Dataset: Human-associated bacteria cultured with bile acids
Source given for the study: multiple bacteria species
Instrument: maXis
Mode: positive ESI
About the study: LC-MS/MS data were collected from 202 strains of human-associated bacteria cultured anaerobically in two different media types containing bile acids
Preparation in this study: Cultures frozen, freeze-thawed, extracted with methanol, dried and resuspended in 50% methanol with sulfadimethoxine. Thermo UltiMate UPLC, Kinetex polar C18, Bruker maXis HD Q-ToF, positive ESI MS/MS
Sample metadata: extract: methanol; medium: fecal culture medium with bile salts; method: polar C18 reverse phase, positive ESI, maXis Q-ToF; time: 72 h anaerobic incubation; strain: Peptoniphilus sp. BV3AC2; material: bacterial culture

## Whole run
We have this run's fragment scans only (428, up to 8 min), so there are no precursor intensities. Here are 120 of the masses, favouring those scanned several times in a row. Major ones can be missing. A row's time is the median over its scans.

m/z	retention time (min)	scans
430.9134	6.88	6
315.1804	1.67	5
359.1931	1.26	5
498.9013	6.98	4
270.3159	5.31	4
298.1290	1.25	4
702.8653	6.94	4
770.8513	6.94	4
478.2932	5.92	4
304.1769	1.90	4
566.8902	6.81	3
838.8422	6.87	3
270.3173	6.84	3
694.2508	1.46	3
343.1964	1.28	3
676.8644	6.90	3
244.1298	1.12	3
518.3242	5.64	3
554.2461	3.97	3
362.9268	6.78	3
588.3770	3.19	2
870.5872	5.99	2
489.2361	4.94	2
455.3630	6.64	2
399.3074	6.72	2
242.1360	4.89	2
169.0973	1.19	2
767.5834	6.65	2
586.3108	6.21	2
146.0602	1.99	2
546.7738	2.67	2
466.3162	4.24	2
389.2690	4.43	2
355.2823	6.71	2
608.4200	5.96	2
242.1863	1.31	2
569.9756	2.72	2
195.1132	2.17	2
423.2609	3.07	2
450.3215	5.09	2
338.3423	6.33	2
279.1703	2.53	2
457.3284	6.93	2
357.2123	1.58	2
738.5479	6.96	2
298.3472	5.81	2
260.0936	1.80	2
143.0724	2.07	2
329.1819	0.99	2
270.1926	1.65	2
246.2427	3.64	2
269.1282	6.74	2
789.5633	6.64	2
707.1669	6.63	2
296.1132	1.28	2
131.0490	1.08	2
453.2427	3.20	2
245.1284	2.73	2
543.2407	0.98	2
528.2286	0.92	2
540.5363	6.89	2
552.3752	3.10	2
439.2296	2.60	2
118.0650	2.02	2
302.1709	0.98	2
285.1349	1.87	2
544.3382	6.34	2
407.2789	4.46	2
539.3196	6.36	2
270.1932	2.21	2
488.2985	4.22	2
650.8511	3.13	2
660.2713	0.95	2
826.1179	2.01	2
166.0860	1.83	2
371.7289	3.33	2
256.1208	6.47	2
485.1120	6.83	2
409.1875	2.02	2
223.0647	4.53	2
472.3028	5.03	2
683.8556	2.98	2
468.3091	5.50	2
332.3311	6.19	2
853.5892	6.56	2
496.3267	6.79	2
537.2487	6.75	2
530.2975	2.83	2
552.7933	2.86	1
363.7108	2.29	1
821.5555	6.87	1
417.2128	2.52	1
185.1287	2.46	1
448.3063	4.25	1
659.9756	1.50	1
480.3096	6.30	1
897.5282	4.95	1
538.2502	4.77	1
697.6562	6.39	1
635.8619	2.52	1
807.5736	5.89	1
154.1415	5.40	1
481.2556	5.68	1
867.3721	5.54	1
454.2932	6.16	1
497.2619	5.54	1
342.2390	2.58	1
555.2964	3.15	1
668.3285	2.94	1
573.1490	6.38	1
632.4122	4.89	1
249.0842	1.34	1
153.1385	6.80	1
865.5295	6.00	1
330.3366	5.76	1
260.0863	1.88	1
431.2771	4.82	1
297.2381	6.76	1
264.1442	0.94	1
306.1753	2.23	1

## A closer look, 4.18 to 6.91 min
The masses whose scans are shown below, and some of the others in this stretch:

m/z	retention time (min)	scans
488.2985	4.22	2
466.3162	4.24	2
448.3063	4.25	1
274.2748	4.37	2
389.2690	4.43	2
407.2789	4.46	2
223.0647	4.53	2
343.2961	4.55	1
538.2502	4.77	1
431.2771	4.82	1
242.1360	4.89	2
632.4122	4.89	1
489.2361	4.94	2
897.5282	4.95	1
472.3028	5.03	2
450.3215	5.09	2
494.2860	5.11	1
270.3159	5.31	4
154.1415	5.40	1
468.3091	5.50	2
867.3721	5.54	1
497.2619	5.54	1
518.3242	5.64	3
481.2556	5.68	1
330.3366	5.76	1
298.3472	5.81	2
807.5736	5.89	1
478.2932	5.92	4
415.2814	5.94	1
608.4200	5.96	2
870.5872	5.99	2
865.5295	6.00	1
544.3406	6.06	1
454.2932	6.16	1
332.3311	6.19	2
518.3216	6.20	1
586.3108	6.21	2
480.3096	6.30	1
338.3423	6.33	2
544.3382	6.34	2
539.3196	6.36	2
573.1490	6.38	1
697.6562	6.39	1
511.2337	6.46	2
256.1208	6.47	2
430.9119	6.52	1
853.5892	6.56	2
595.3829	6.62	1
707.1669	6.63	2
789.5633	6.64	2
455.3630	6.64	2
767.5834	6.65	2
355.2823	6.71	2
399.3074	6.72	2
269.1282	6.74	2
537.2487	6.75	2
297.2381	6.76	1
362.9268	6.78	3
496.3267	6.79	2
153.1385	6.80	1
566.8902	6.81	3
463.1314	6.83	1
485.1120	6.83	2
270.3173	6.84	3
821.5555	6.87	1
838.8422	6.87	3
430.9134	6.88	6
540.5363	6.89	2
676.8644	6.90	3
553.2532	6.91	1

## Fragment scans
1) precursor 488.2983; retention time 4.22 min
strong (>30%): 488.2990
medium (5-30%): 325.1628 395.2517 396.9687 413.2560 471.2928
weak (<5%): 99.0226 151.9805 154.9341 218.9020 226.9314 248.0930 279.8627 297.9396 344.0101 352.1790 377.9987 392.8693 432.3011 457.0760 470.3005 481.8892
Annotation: Composition C26H43NNaO6+; not identified further. A better scan would help confirm this.

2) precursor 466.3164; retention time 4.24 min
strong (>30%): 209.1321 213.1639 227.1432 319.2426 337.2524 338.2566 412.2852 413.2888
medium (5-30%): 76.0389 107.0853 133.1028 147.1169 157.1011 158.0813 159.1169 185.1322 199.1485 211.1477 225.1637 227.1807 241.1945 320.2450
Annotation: Level 2: glycocholic acid | C26H43NO6 | [M+H]+ | C12(C)C(O)CC3C(C(O)CC4CC(O)CCC43C)C1CCC2C(C)CCC(O)=NCC(=O)O.
Peak formulas, by exact mass: 107.0853 C8H11+; 147.1169 C11H15+; 157.1011 C12H13+; 158.0813 C7H12NO3+; 159.1169 C12H15+; 185.1322 C14H17+; 199.1485 C15H19+; 209.1321 C16H17+; 211.1477 C16H19+; 213.1639 C16H21+; 225.1637 C17H21+; 227.1432 C16H19O+; 227.1807 C17H23+; 241.1945 C18H25+; 319.2426 C24H31+; 337.2524 C24H33O+; 412.2852 C26H38NO3+ loss of 3 H2O

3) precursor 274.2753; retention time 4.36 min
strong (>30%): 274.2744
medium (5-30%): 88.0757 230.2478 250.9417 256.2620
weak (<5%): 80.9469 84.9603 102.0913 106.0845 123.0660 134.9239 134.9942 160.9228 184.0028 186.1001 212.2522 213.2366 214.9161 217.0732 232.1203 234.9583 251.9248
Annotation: Composition C16H36NO2+; not identified further. A better scan would help confirm this.

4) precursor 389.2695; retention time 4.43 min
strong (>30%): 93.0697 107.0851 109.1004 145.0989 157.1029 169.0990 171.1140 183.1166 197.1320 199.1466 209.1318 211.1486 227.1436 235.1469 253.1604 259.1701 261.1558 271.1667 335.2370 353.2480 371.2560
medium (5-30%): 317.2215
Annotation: Composition C24H37O4+; not identified further.

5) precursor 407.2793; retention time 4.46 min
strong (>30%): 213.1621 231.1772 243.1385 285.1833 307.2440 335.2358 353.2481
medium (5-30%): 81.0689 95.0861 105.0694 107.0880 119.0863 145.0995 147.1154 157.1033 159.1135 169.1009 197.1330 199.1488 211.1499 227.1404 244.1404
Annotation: Composition C24H39O5+; not identified further. A better scan would help confirm this.

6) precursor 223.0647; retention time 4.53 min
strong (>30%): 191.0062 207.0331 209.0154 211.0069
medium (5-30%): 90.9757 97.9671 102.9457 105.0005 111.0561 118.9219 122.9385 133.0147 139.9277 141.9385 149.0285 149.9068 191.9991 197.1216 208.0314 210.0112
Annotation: Ion formula probably C9H19S3+. A better scan would help confirm this. Much of the strong signal is not assigned to this ion.

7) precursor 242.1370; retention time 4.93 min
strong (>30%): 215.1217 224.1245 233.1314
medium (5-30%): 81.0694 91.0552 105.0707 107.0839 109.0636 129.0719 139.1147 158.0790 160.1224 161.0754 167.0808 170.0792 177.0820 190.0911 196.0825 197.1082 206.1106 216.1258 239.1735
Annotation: Fragments with one fitting formula: 81.0694 C6H9+.

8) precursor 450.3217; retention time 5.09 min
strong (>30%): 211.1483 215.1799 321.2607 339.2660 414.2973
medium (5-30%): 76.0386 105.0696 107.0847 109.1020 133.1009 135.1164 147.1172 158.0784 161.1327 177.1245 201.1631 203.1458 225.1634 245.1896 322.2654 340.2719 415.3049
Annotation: Composition C26H44NO5+; not identified further. Estimated probability 1.00.
Peak formulas, by exact mass: 76.0386 C2H6NO2+; 105.0696 C8H9+; 107.0847 C8H11+; 109.1020 C8H13+; 133.1009 C10H13+; 135.1164 C10H15+; 147.1172 C11H15+; 161.1327 C12H17+; 201.1631 C15H21+; 211.1483 C16H19+; 215.1799 C16H23+; 225.1634 C17H21+; 245.1896 C17H25O+

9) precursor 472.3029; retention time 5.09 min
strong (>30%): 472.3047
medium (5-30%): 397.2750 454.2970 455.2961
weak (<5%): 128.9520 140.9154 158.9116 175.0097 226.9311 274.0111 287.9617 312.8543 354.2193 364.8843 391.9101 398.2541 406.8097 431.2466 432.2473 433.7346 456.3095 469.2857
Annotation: Ion formula probably C26H43NNaO5+.

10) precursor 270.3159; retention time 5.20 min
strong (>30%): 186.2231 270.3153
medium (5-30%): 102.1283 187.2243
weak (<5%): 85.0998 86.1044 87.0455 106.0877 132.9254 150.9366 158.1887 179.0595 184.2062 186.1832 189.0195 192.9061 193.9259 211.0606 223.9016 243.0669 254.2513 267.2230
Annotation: Composition C18H40N+; not identified further. A better scan would help confirm this.

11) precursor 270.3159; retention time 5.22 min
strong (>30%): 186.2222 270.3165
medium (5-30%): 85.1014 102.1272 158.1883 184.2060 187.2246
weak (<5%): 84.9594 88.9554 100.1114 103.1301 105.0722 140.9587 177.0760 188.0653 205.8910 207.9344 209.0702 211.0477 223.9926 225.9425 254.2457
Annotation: Composition C18H40N+; not identified further. A better scan would help confirm this. Estimated probability 0.91.
Peak formulas, by exact mass: 85.1014 C6H13+; 100.1114 C6H14N+; 102.1272 C6H16N+; 184.2060 C12H26N+ loss of C6H14; 186.2222 C12H28N+ loss of C6H12; 270.3165 C18H40N+ (precursor)

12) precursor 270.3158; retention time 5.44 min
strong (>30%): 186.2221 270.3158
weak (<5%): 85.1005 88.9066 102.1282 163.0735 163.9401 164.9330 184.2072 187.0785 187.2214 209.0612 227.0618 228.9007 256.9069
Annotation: Composition C18H40N+; not identified further. A better scan would help confirm this. Estimated probability 0.98.
Peak formulas, by exact mass: 102.1282 C6H16N+; 186.2221 C12H28N+ loss of C6H12; 270.3158 C18H40N+ (precursor)

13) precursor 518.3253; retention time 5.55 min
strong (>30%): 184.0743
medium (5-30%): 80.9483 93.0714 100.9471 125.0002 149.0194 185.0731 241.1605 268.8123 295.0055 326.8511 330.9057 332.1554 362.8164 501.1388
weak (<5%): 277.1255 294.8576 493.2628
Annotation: A weak lead: LPC 18:3, C26H48NO7P, [M+H]+. A better scan would help confirm this. Estimated probability 0.52.
Peak formulas, by exact mass: 125.0002 C2H6O4P+; 184.0743 C5H15NO4P+

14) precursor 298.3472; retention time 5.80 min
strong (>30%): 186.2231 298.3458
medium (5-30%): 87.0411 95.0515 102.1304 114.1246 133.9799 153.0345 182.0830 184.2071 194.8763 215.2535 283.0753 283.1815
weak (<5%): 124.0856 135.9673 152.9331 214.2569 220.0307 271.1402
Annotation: Ion formula probably C20H44N+.

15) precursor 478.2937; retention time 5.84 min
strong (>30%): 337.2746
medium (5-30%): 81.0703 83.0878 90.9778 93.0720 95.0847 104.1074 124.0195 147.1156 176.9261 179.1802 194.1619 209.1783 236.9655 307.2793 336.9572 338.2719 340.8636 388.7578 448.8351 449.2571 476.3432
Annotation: Ion formula probably C23H45NO7P+. Estimated probability 0.80.
Peak formulas, by exact mass: 81.0703 C6H9+; 95.0847 C7H11+; 104.1074 C5H14NO+; 179.1802 C13H23+; 337.2746 C21H37O3+

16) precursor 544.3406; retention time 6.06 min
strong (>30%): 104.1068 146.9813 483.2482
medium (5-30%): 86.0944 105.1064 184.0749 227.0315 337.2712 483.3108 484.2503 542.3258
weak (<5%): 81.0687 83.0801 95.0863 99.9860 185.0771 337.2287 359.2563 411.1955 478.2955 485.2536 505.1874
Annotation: Composition C28H51NO7P+; not identified further.

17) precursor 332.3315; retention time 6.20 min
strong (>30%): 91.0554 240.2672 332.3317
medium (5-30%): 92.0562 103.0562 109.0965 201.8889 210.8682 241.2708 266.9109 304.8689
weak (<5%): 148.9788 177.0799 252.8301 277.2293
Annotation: Composition C23H42N+; not identified further. A better scan would help confirm this.

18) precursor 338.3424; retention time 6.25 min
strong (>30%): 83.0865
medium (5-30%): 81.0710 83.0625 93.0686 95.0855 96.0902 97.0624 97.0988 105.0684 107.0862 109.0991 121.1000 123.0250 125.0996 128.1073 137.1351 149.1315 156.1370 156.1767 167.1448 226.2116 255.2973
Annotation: Ion formula probably C22H44NO+. Estimated probability 0.84.
Peak formulas, by exact mass: 83.0865 C6H11+; 95.0855 C7H11+; 107.0862 C8H11+; 128.1073 C7H14NO+; 149.1315 C11H17+

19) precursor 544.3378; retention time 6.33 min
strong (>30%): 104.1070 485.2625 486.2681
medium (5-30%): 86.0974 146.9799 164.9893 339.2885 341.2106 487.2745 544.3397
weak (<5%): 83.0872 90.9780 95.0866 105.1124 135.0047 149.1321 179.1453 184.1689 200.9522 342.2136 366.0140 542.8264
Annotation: Ion C26H52NNaO7P+, likely [M+Na]+ of C26H52NO7P; structure open. Estimated probability 0.94.
Peak formulas, by exact mass: 86.0974 C5H12N+; 104.1070 C5H14NO+; 341.2106 C15H34O6P+; 485.2625 C23H43NaO7P+ loss of C3H9N; 544.3397 C26H52NNaO7P+ (precursor)

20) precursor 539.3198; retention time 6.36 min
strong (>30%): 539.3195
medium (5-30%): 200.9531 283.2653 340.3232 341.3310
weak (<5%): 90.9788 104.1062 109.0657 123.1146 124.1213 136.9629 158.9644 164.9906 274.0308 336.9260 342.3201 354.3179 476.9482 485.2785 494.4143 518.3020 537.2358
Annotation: Fragments with one fitting formula: 109.0657 C7H9O+, 104.1062 C5H14NO+.

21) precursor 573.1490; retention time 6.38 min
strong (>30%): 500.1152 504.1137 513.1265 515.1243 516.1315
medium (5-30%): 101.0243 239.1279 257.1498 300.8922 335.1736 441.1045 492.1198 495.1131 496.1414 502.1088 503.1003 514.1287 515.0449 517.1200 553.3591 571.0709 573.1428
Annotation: Mass differences fit C2H4O2 to 513.1265, C5H8O4 to 441.1045. Fragments with one fitting formula: 101.0243 C4H5O3+.

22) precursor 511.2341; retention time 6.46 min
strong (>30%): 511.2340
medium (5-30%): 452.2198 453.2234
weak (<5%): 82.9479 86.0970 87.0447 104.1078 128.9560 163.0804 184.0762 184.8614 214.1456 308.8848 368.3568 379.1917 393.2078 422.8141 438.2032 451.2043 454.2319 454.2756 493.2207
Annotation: Mass differences fit C5H8O4 to 379.1917. Fragments with one fitting formula: 104.1078 C5H14NO+, 87.0447 C4H7O2+, 86.0970 C5H12N+. Candidate ion formulas, none certain: C27H32FN4O5+, score 0.10; C28H30F3N4O2+, score 0.09.

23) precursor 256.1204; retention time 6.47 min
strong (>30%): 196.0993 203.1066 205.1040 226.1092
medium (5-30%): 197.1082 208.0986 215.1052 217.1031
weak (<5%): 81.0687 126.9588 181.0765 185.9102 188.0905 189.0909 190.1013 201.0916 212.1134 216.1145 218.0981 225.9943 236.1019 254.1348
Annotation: Mass differences fit CH2O to 226.1092, C2H4O2 to 196.0993.

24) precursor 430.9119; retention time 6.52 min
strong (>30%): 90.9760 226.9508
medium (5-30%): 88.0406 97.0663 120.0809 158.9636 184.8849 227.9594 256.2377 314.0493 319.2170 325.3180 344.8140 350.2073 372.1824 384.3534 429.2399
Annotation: Reads as salt cluster ion. A better scan would help confirm this. Estimated probability 0.64.

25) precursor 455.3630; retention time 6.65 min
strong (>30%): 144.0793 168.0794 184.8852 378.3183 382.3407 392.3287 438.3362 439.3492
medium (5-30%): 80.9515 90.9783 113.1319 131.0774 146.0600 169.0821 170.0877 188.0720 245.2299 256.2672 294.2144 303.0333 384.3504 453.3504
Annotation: Ion formula probably C29H47N2O2+.

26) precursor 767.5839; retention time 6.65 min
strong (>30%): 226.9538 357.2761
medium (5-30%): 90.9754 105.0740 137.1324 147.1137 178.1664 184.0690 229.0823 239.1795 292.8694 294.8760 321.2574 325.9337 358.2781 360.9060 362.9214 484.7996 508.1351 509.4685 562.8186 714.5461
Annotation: Ion formula probably C48H79O7+.

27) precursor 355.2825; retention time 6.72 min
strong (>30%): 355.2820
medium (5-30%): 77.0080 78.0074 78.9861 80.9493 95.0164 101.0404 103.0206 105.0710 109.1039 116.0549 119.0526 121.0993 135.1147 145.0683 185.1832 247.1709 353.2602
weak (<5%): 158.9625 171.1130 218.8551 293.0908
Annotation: Ion formula probably C21H39O4+. A better scan would help confirm this.

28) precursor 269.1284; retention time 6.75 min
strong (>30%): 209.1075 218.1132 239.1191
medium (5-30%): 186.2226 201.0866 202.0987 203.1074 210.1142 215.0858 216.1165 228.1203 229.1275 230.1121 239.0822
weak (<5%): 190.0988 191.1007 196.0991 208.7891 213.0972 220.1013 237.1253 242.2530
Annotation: Ion formula probably C16H17N2O2+. A better scan would help confirm this. Estimated probability 0.78.
Peak formulas, by exact mass: 202.0987 C13H14O2+•; 203.1074 C13H15O2+ loss of C3H2N2; 209.1075 C14H13N2+ loss of C2H4O2; 210.1142 C14H14N2+•; 239.0822 C14H11N2O2+ loss of C2H6; 239.1191 C15H15N2O+ loss of CH2O

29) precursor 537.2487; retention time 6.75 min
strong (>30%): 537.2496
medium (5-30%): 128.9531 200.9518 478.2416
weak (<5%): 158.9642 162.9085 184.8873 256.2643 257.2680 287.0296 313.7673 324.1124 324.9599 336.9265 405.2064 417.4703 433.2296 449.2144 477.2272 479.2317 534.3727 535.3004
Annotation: Mass differences fit C2H4O2 to 477.2272, C5H8O4 to 405.2064.

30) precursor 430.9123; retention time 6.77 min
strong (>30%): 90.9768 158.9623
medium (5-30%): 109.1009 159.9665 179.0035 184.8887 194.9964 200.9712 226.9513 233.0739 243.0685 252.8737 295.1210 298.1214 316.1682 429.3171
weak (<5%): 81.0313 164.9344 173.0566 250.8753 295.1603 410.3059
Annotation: Reads as salt cluster ion. Estimated probability 0.84.

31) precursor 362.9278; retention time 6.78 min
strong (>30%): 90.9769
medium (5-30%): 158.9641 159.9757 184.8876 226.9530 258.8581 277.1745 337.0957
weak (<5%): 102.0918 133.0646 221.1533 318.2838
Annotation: Reads as salt cluster ion. Estimated probability 0.80.

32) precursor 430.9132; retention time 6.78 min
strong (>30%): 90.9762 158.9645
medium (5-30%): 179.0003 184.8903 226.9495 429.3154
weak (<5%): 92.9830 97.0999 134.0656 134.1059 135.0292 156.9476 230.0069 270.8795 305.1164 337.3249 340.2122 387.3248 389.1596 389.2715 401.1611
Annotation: Reads as salt cluster ion. Estimated probability 0.84.

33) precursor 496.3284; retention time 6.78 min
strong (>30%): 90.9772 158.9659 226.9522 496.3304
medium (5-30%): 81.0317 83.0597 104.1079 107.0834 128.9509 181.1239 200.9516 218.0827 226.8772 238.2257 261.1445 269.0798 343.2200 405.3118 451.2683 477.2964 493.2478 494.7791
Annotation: Fragments with one fitting formula: 104.1079 C5H14NO+, 83.0597 C4H7N2+.

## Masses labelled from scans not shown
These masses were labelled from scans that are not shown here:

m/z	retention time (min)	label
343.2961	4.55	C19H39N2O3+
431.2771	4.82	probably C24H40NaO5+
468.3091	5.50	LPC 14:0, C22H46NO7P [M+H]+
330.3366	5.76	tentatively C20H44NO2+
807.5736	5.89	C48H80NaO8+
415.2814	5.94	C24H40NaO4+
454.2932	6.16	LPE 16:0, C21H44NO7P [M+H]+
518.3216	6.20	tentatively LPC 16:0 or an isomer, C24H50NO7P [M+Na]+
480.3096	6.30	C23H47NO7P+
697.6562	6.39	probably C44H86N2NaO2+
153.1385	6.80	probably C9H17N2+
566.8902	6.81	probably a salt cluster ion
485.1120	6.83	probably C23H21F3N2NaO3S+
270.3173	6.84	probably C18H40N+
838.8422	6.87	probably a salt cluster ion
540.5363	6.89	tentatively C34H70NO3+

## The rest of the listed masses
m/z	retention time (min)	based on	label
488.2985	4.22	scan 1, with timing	probably [M+Na]+ of the molecule that gives 466.3162 (putatively glycocholic acid)
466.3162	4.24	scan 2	putatively glycocholic acid, C26H43NO6 [M+H]+
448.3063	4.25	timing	probably [M+H-H2O]+ of the molecule that gives 466.3162 (putatively glycocholic acid)
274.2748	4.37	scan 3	probably C16H36NO2+
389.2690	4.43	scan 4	probably C24H37O4+
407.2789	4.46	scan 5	probably C24H39O5+
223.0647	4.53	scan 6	tentatively C9H19S3+ (the spectrum may be mixed)
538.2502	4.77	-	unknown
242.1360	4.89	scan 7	unknown
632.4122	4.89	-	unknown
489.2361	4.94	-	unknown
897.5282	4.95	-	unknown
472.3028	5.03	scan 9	tentatively C26H43NNaO5+
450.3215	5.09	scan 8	C26H44NO5+
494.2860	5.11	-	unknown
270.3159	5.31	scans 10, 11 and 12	probably C18H40N+
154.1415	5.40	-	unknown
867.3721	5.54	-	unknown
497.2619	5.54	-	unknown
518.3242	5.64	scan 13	tentatively LPC 18:3, C26H48NO7P [M+H]+
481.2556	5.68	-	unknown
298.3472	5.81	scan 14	tentatively C20H44N+
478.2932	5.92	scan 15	tentatively C23H45NO7P+
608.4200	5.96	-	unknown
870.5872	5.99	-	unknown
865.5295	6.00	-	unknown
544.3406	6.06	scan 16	probably C28H51NO7P+
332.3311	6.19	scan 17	probably C23H42N+
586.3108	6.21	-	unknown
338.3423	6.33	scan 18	tentatively C22H44NO+
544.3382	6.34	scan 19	probably C26H52NO7P [M+Na]+
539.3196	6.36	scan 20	unknown
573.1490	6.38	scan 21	unknown
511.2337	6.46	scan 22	unknown
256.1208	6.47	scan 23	unknown
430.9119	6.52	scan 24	probably a salt cluster ion
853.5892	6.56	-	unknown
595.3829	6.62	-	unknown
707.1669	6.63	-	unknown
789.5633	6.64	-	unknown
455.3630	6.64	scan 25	tentatively C29H47N2O2+
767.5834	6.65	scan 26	tentatively C48H79O7+
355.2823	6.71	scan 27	tentatively C21H39O4+
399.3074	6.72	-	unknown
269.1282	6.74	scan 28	tentatively C16H17N2O2+
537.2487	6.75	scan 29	unknown
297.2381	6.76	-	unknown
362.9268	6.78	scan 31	probably a salt cluster ion
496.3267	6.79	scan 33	unknown
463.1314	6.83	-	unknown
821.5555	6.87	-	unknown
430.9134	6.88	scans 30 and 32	probably a salt cluster ion
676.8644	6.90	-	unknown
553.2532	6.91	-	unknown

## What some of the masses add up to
- At 4.24 min, 3 masses probably come from one molecule, putatively glycocholic acid (C26H43NO6): 466.3162 [M+H]+, 488.2985 [M+Na]+ and 448.3063 [M+H-H2O]+.